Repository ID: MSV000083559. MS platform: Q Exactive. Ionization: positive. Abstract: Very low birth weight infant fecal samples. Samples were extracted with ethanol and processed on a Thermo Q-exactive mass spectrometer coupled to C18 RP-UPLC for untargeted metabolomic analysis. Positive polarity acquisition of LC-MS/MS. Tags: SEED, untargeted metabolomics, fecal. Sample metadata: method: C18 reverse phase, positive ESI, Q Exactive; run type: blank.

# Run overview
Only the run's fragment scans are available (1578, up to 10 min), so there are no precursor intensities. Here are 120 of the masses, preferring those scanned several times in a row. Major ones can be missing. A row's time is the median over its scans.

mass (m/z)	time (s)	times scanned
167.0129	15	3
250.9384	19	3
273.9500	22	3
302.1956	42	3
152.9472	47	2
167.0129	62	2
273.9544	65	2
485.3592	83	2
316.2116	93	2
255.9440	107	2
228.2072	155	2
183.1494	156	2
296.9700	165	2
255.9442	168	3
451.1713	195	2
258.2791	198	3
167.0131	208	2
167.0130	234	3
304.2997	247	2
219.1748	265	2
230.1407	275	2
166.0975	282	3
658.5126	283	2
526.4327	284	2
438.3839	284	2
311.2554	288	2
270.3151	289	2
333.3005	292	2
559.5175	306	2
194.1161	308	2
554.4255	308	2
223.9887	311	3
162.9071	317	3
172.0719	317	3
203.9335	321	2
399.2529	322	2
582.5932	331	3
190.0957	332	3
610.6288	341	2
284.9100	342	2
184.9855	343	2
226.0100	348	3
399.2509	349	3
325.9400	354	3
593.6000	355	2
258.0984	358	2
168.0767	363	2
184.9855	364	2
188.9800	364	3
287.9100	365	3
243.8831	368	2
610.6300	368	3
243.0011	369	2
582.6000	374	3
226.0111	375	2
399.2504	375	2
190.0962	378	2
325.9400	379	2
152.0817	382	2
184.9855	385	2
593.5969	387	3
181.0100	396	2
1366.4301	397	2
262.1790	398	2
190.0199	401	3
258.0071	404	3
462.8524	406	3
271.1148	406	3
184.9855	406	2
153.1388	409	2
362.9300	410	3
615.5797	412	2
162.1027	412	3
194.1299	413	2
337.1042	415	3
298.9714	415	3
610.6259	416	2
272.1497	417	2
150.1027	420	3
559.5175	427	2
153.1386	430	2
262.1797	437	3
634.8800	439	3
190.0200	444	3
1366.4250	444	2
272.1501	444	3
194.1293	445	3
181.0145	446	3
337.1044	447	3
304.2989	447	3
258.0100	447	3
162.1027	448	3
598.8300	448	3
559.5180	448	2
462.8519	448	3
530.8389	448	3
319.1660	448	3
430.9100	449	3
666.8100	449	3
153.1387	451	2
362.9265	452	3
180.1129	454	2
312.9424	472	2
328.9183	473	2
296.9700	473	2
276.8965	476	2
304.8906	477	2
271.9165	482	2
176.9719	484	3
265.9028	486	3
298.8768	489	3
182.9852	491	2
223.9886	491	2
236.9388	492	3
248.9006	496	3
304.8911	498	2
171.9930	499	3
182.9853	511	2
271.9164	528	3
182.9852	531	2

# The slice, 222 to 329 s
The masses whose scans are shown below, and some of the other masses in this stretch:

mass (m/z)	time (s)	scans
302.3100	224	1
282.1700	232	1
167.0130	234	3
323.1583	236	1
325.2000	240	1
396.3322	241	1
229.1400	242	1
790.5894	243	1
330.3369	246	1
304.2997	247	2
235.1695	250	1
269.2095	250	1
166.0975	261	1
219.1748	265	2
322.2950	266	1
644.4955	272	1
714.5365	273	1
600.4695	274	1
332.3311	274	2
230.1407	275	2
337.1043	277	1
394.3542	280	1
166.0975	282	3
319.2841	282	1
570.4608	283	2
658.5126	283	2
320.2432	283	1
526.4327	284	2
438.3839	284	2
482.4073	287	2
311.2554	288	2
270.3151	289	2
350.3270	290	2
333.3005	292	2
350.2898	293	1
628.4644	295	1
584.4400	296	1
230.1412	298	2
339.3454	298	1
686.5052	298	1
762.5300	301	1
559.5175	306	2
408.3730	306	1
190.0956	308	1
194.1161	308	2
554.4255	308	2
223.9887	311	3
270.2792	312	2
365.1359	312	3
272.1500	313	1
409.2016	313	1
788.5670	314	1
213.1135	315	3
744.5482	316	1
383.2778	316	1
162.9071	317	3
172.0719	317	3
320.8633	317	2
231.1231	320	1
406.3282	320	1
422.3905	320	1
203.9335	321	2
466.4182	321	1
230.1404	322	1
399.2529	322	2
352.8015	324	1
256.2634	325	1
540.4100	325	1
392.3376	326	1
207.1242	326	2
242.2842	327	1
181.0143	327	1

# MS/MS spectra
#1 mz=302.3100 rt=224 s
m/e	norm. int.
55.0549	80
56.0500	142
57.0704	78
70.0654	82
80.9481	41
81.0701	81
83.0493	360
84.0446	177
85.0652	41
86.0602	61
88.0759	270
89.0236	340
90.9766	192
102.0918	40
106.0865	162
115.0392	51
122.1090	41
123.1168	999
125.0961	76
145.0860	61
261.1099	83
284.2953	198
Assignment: Fragments with one fitting formula: 89.0236 C3H5O3+, 88.0759 C4H10NO+, 86.0602 C4H8NO+, 84.0446 C4H6NO+, 81.0701 C6H9+, 70.0654 C4H8N+, 57.0704 C4H9+, 56.0500 C3H6N+, 55.0549 C4H7+. Possible markers: 84.0446 (glutamate or glutamine fragment).

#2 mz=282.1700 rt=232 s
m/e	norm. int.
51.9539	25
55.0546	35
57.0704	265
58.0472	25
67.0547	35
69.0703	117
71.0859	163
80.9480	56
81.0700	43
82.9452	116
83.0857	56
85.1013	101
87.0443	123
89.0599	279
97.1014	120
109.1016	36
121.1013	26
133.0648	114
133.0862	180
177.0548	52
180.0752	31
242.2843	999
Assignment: Ion C15H24NO4+, likely [M+NH4]+ of C15H20O4; structure open. (p = 0.74).
Peak assignments: 133.0648 C9H9O+ | 97.1014 C7H13+ | 87.0443 C4H7O2+ | 85.1013 C6H13+ | 83.0857 C6H11+ | 81.0700 C6H9+ | 71.0859 C5H11+ | 69.0703 C5H9+ | 57.0704 C4H9+

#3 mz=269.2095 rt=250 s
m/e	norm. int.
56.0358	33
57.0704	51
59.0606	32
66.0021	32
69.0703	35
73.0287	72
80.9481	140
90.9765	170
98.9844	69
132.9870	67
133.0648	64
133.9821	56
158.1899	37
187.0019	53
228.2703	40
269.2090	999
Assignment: Ion formula probably C16H29O3+. A better scan would help confirm this.

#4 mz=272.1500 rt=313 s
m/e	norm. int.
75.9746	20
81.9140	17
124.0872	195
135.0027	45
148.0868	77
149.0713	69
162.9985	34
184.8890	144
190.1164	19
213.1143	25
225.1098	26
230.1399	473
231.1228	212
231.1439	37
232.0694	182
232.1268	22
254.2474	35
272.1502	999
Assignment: Ion formula probably C14H18N5O+. Another ion of the same compound would help confirm this. (p = 0.85).
Peak assignments: 272.1502 C14H18N5O+ precursor | 231.1228 C12H15N4O+ (C2H3N lost) | 230.1399 C12H16N5+ (C2H2O lost) | 213.1143 C12H13N4+ (C2H5NO lost) | 149.0713 C8H9N2O+ | 148.0868 C8H10N3+ | 124.0872 C6H10N3+

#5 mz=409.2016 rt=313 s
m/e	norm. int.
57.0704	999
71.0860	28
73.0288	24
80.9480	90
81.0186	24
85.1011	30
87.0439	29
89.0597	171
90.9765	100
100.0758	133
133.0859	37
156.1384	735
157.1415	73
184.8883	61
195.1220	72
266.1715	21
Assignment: Tentatively S-(dibutylcarbamoyldisulfanyl) N,N-dibutylcarbamothioate, CCCCN(CCCC)C(=O)SSSC(=O)N(CCCC)CCCC (C18H36N2O2S3, [M+H]+). (p = 0.63).
Possible structures for C18H36N2O2S3 [M+H]+ (probability): S-(dibutylcarbamoyldisulfanyl) N,N-dibutylcarbamothioate, CCCCN(CCCC)C(=O)SSSC(=O)N(CCCC)CCCC: 0.63 | something else: 0.37
Peak assignments: 156.1384 C9H18NO+ | 100.0758 C5H10NO+ | 57.0704 C4H9+

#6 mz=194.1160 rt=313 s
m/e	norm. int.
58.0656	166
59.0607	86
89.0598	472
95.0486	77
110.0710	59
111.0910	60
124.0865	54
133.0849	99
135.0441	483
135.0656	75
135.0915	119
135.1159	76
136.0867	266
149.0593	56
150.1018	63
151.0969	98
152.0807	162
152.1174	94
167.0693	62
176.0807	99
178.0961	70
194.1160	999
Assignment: Ion formula probably C11H16NO2+. A better scan would help confirm this.

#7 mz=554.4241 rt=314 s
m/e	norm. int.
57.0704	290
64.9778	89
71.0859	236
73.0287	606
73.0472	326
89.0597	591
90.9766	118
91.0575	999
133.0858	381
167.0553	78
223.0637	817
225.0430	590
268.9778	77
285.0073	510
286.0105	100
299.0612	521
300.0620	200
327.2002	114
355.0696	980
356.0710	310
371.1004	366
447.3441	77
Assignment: The ion is C28H60NO9+. A better scan would help confirm this.

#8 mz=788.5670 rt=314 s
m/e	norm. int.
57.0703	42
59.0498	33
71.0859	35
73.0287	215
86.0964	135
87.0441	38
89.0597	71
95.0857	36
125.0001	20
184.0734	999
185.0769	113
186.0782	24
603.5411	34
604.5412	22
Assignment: Fragments with one fitting formula: 89.0597 C4H9O2+, 86.0964 C5H12N+, 73.0287 C3H5O2+.

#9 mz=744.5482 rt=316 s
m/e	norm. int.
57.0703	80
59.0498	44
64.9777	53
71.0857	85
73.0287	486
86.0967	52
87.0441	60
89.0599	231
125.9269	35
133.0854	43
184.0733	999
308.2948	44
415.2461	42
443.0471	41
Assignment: Ion C41H79NO8P+, likely [M+H]+ of C41H78NO8P; structure open. (p = 0.81). Class: Glycerophospholipids. A better scan would help confirm this.
Peak assignments: 415.2461 C18H40O8P+ | 308.2948 C20H38NO+ | 184.0733 C5H15NO4P+ | 87.0441 C4H7O2+ | 86.0967 C5H12N+ | 73.0287 C3H5O2+ | 71.0857 C5H11+ | 59.0498 C3H7O+ | 57.0703 C4H9+

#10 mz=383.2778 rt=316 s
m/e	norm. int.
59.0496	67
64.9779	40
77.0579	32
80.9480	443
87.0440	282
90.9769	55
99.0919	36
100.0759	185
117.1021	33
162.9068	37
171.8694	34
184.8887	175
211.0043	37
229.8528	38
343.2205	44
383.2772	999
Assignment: The ion is C20H40NaO5+. Another ion of the same compound would help confirm this.

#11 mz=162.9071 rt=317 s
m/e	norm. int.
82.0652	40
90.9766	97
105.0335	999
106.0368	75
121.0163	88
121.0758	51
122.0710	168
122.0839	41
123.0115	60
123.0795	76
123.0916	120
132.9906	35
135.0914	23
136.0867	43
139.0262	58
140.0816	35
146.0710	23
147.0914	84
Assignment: Unassigned.

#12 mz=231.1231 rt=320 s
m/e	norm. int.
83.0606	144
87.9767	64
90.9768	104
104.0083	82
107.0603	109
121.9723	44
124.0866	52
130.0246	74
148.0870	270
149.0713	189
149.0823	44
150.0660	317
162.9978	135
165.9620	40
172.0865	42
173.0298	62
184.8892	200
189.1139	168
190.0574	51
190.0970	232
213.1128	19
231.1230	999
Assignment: Ion formula probably C12H15N4O+. (p = 0.64).
Peak assignments: 231.1230 C12H15N4O+ precursor | 213.1128 C12H13N4+ (H2O lost) | 190.0970 C10H12N3O+ (C2H3N lost) | 189.1139 C10H13N4+ (C2H2O lost) | 172.0865 C10H10N3+ (C2H5NO lost) | 150.0660 C7H8N3O+ (C5H7N lost) | 149.0823 C7H9N4+ (C5H6O lost) | 149.0713 C8H9N2O+ (C4H6N2 lost) | 148.0870 C8H10N3+ (C4H5NO lost) | 124.0866 C6H10N3+ | 107.0603 C6H7N2+ | 83.0606 C4H7N2+

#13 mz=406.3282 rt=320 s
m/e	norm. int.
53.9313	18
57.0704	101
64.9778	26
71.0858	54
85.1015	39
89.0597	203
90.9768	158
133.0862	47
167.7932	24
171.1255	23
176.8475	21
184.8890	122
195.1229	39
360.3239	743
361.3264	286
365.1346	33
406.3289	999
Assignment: Ion C23H45NNaO3+, likely [M+Na]+ of C23H45NO3; structure open. Another ion of the same compound would help confirm this. (p = 0.88).
Peak assignments: 406.3289 C23H45NNaO3+ precursor | 360.3239 C22H43NNaO+ (CH2O2 lost) | 85.1015 C6H13+ | 71.0858 C5H11+ | 57.0704 C4H9+

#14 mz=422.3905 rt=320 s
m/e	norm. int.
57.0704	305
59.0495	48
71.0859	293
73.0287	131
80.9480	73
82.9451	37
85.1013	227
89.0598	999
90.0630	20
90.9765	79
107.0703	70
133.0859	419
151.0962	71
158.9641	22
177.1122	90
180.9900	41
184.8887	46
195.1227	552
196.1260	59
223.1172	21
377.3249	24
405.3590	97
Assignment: Fragments with one fitting formula: 107.0703 C4H11O3+, 89.0598 C4H9O2+, 85.1013 C6H13+, 73.0287 C3H5O2+, 71.0859 C5H11+, 57.0704 C4H9+. Possible markers: 89.0598 (polyethylene glycol unit).

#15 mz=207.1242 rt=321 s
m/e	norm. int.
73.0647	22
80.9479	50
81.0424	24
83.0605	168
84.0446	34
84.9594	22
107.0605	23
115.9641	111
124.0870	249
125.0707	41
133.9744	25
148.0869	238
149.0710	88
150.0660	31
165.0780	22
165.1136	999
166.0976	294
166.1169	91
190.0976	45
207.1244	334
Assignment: Ion C10H15N4O+, likely [M+H]+ of C10H14N4O; structure open. (p = 0.78).
Peak assignments: 207.1244 C10H15N4O+ precursor | 190.0976 C10H12N3O+ (NH3 lost) | 166.0976 C8H12N3O+ (C2H3N lost) | 165.1136 C8H13N4+ (C2H2O lost) | 149.0710 C8H9N2O+ (C2H6N2 lost) | 148.0869 C8H10N3+ (C2H5NO lost) | 125.0707 C6H9N2O+ (C4H6N2 lost) | 124.0870 C6H10N3+ (C4H5NO lost) | 83.0605 C4H7N2+

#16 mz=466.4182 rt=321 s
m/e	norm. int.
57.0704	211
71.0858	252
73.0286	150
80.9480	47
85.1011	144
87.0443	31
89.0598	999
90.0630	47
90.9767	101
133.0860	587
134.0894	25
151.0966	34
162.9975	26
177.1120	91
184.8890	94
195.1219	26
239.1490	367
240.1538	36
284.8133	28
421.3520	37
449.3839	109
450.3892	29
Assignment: Fragments with one fitting formula: 89.0598 C4H9O2+, 85.1011 C6H13+, 73.0286 C3H5O2+, 71.0858 C5H11+, 57.0704 C4H9+. Possible markers: 89.0598 (polyethylene glycol unit).

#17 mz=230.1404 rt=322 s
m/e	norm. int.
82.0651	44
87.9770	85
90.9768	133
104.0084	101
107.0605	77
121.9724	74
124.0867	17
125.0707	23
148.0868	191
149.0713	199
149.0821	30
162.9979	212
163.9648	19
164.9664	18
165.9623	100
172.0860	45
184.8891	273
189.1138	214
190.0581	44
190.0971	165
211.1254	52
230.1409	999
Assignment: Ion formula probably C12H16N5+.

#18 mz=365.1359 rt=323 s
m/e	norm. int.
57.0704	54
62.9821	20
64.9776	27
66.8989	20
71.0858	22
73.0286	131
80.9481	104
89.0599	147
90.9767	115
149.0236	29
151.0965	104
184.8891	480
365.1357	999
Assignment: Ion formula probably C20H22NaO5+. Another ion of the same compound would help confirm this.

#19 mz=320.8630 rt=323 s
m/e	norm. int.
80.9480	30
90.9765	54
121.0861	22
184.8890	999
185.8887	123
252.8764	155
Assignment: Likely inorganic or metal-containing ion. (p = 0.80)

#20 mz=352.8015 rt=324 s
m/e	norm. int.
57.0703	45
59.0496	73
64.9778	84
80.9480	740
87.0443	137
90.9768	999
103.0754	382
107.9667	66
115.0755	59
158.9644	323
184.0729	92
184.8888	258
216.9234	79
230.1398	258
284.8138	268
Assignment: Likely inorganic or metal-containing ion. (p = 0.80)

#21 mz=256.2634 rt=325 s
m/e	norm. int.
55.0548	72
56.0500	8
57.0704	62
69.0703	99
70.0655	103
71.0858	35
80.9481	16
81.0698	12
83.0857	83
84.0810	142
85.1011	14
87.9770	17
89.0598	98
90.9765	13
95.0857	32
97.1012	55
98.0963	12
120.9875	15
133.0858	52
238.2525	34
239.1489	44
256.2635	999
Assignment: Ion C16H34NO+, likely [M+H]+ of C16H33NO; structure open. (p = 0.70).
Peak assignments: 256.2635 C16H34NO+ precursor | 238.2525 C16H32N+ (H2O lost) | 98.0963 C6H12N+ | 97.1012 C7H13+ | 95.0857 C7H11+ | 85.1011 C6H13+ | 84.0810 C5H10N+ | 83.0857 C6H11+ | 81.0698 C6H9+ | 71.0858 C5H11+ | 70.0655 C4H8N+ | 69.0703 C5H9+ | 57.0704 C4H9+ | 56.0500 C3H6N+ | 55.0548 C4H7+

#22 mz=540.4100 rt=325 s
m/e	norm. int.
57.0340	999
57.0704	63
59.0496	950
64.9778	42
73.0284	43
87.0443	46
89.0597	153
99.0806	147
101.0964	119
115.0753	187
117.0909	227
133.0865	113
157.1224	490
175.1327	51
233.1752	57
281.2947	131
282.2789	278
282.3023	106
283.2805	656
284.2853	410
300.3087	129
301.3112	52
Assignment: Fragments with one fitting formula: 133.0865 C6H13O3+, 89.0597 C4H9O2+, 59.0496 C3H7O+, 57.0704 C4H9+, 57.0340 C3H5O+. Possible markers: 89.0597 (polyethylene glycol unit).

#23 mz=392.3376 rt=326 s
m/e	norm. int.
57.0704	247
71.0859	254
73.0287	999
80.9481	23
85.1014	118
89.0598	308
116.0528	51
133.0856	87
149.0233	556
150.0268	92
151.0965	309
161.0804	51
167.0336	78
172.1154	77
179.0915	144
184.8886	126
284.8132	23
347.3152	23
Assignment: Ion C21H46NO5+, likely [M+NH4]+ of C21H42O5; structure open. (p = 0.78).
Possible structures for C21H42O5 [M+NH4]+ (probability): CCCCCCCCCCCCCCOCCOCCOCCOC=O (in silico): 0.19 | something else: 0.81
Peak assignments: 179.0915 C7H15O5+ | 161.0804 C7H13O4+ | 151.0965 C6H15O4+ | 85.1014 C6H13+ | 73.0287 C3H5O2+ | 71.0859 C5H11+ | 57.0704 C4H9+

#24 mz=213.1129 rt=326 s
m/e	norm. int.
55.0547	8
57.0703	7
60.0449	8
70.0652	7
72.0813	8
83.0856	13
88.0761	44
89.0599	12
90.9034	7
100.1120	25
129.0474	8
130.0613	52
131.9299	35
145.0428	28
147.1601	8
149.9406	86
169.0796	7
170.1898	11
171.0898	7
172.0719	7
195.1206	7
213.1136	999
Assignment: Fragments with one fitting formula: 89.0599 C4H9O2+, 88.0761 C4H10NO+, 83.0856 C6H11+, 72.0813 C4H10N+, 70.0652 C4H8N+, 60.0449 C2H6NO+, 57.0703 C4H9+, 55.0547 C4H7+.

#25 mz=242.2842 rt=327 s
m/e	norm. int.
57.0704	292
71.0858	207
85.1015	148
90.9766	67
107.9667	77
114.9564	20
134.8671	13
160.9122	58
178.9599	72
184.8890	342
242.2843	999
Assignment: The ion is C16H36N+. (p = 0.97). Class: Organonitrogen compounds. A better scan would help confirm this.
Peak assignments: 242.2843 C16H36N+ precursor | 85.1015 C6H13+ | 71.0858 C5H11+ | 57.0704 C4H9+

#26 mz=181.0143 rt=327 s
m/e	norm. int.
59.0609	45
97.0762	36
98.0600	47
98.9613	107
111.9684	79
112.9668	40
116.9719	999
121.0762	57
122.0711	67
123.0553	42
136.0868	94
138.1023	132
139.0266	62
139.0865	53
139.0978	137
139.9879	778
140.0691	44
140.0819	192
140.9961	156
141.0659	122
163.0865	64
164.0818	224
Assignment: Probably not a sample metabolite as such: nickel adduct ion, NiC6H9N3+. (p = 0.54)

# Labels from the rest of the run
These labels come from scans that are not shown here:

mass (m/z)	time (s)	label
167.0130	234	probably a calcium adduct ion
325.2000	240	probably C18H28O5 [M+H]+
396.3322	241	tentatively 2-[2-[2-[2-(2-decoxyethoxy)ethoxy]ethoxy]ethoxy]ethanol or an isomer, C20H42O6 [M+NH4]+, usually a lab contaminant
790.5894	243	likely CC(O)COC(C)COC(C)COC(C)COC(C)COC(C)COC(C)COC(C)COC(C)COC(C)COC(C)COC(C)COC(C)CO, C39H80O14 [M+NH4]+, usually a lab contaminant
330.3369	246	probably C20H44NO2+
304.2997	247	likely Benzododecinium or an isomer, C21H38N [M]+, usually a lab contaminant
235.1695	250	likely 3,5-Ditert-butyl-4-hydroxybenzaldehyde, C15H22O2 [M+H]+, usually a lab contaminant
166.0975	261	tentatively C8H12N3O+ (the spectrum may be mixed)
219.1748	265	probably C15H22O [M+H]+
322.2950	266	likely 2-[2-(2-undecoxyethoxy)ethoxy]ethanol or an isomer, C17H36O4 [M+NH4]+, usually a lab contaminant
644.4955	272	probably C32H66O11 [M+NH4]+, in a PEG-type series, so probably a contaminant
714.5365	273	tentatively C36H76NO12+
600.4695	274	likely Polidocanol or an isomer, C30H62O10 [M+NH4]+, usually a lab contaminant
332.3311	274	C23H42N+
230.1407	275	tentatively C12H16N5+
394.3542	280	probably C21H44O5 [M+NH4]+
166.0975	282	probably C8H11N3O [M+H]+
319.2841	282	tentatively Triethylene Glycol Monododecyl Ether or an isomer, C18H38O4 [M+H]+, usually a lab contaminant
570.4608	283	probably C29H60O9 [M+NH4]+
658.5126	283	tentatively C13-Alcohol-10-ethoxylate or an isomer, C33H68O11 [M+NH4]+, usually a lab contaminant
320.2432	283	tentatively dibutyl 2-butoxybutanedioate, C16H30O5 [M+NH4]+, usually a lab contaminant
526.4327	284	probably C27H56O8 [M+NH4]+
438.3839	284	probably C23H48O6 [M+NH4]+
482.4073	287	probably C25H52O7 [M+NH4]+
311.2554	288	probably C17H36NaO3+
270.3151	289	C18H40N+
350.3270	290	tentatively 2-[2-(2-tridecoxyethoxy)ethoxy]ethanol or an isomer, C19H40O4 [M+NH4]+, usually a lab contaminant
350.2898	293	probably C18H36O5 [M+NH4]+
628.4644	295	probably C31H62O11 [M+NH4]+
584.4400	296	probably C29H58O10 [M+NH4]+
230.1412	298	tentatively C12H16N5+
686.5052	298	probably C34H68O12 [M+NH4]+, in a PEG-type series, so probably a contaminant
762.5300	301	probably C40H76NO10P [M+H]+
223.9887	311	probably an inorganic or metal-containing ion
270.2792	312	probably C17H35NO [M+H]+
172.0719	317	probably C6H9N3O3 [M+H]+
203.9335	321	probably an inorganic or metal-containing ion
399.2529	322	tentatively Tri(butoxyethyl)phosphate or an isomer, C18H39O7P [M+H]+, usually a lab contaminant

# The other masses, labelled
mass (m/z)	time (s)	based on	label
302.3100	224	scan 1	unknown
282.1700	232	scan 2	probably C15H20O4 [M+NH4]+
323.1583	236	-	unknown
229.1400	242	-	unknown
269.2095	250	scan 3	tentatively C16H29O3+
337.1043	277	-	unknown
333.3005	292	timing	probably [M+H]+ of the molecule that gives 350.3270 (tentatively 2-[2-(2-tridecoxyethoxy)ethoxy]ethanol or an isomer), usually a lab contaminant
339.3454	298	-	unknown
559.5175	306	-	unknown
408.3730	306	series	likely a PEG-type polymer or detergent, one of a series 44.026 Da apart in neutral mass
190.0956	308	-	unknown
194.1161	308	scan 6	tentatively C11H16NO2+
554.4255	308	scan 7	probably C28H60NO9+, in a PEG-type series, so probably a contaminant
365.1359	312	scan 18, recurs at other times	tentatively C20H22NaO5+ (perhaps background, or a peak's tail)
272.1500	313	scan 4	tentatively C14H18N5O+
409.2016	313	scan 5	tentatively S-(dibutylcarbamoyldisulfanyl) N,N-dibutylcarbamothioate, C18H36N2O2S3 [M+H]+, usually a lab contaminant
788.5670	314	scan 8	unknown
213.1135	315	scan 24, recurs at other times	unknown (perhaps background, or a peak's tail)
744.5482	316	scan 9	probably C41H78NO8P [M+H]+
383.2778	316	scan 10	probably C20H40NaO5+
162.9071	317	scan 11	unknown
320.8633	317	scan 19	probably an inorganic or metal-containing ion
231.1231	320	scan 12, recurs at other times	tentatively C12H15N4O+ (perhaps background, or a peak's tail)
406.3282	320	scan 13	probably C23H45NO3 [M+Na]+
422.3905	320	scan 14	unknown
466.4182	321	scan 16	unknown
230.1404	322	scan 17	tentatively C12H16N5+
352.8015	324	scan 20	probably an inorganic or metal-containing ion
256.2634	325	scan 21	probably C16H33NO [M+H]+
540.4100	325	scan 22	unknown
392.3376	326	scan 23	probably C21H42O5 [M+NH4]+, in a PEG-type series, so probably a contaminant
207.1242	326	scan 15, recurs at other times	probably C10H14N4O [M+H]+ (perhaps background, or a peak's tail)
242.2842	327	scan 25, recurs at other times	probably C16H36N+ (perhaps background, or a peak's tail)
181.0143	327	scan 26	probably a nickel adduct ion

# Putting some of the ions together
- At 290 s, 2 masses probably come from one molecule, tentatively 2-[2-(2-tridecoxyethoxy)ethoxy]ethanol or an isomer (C19H40O4), usually a lab contaminant: 350.3270 [M+NH4]+ and 333.3005 [M+H]+.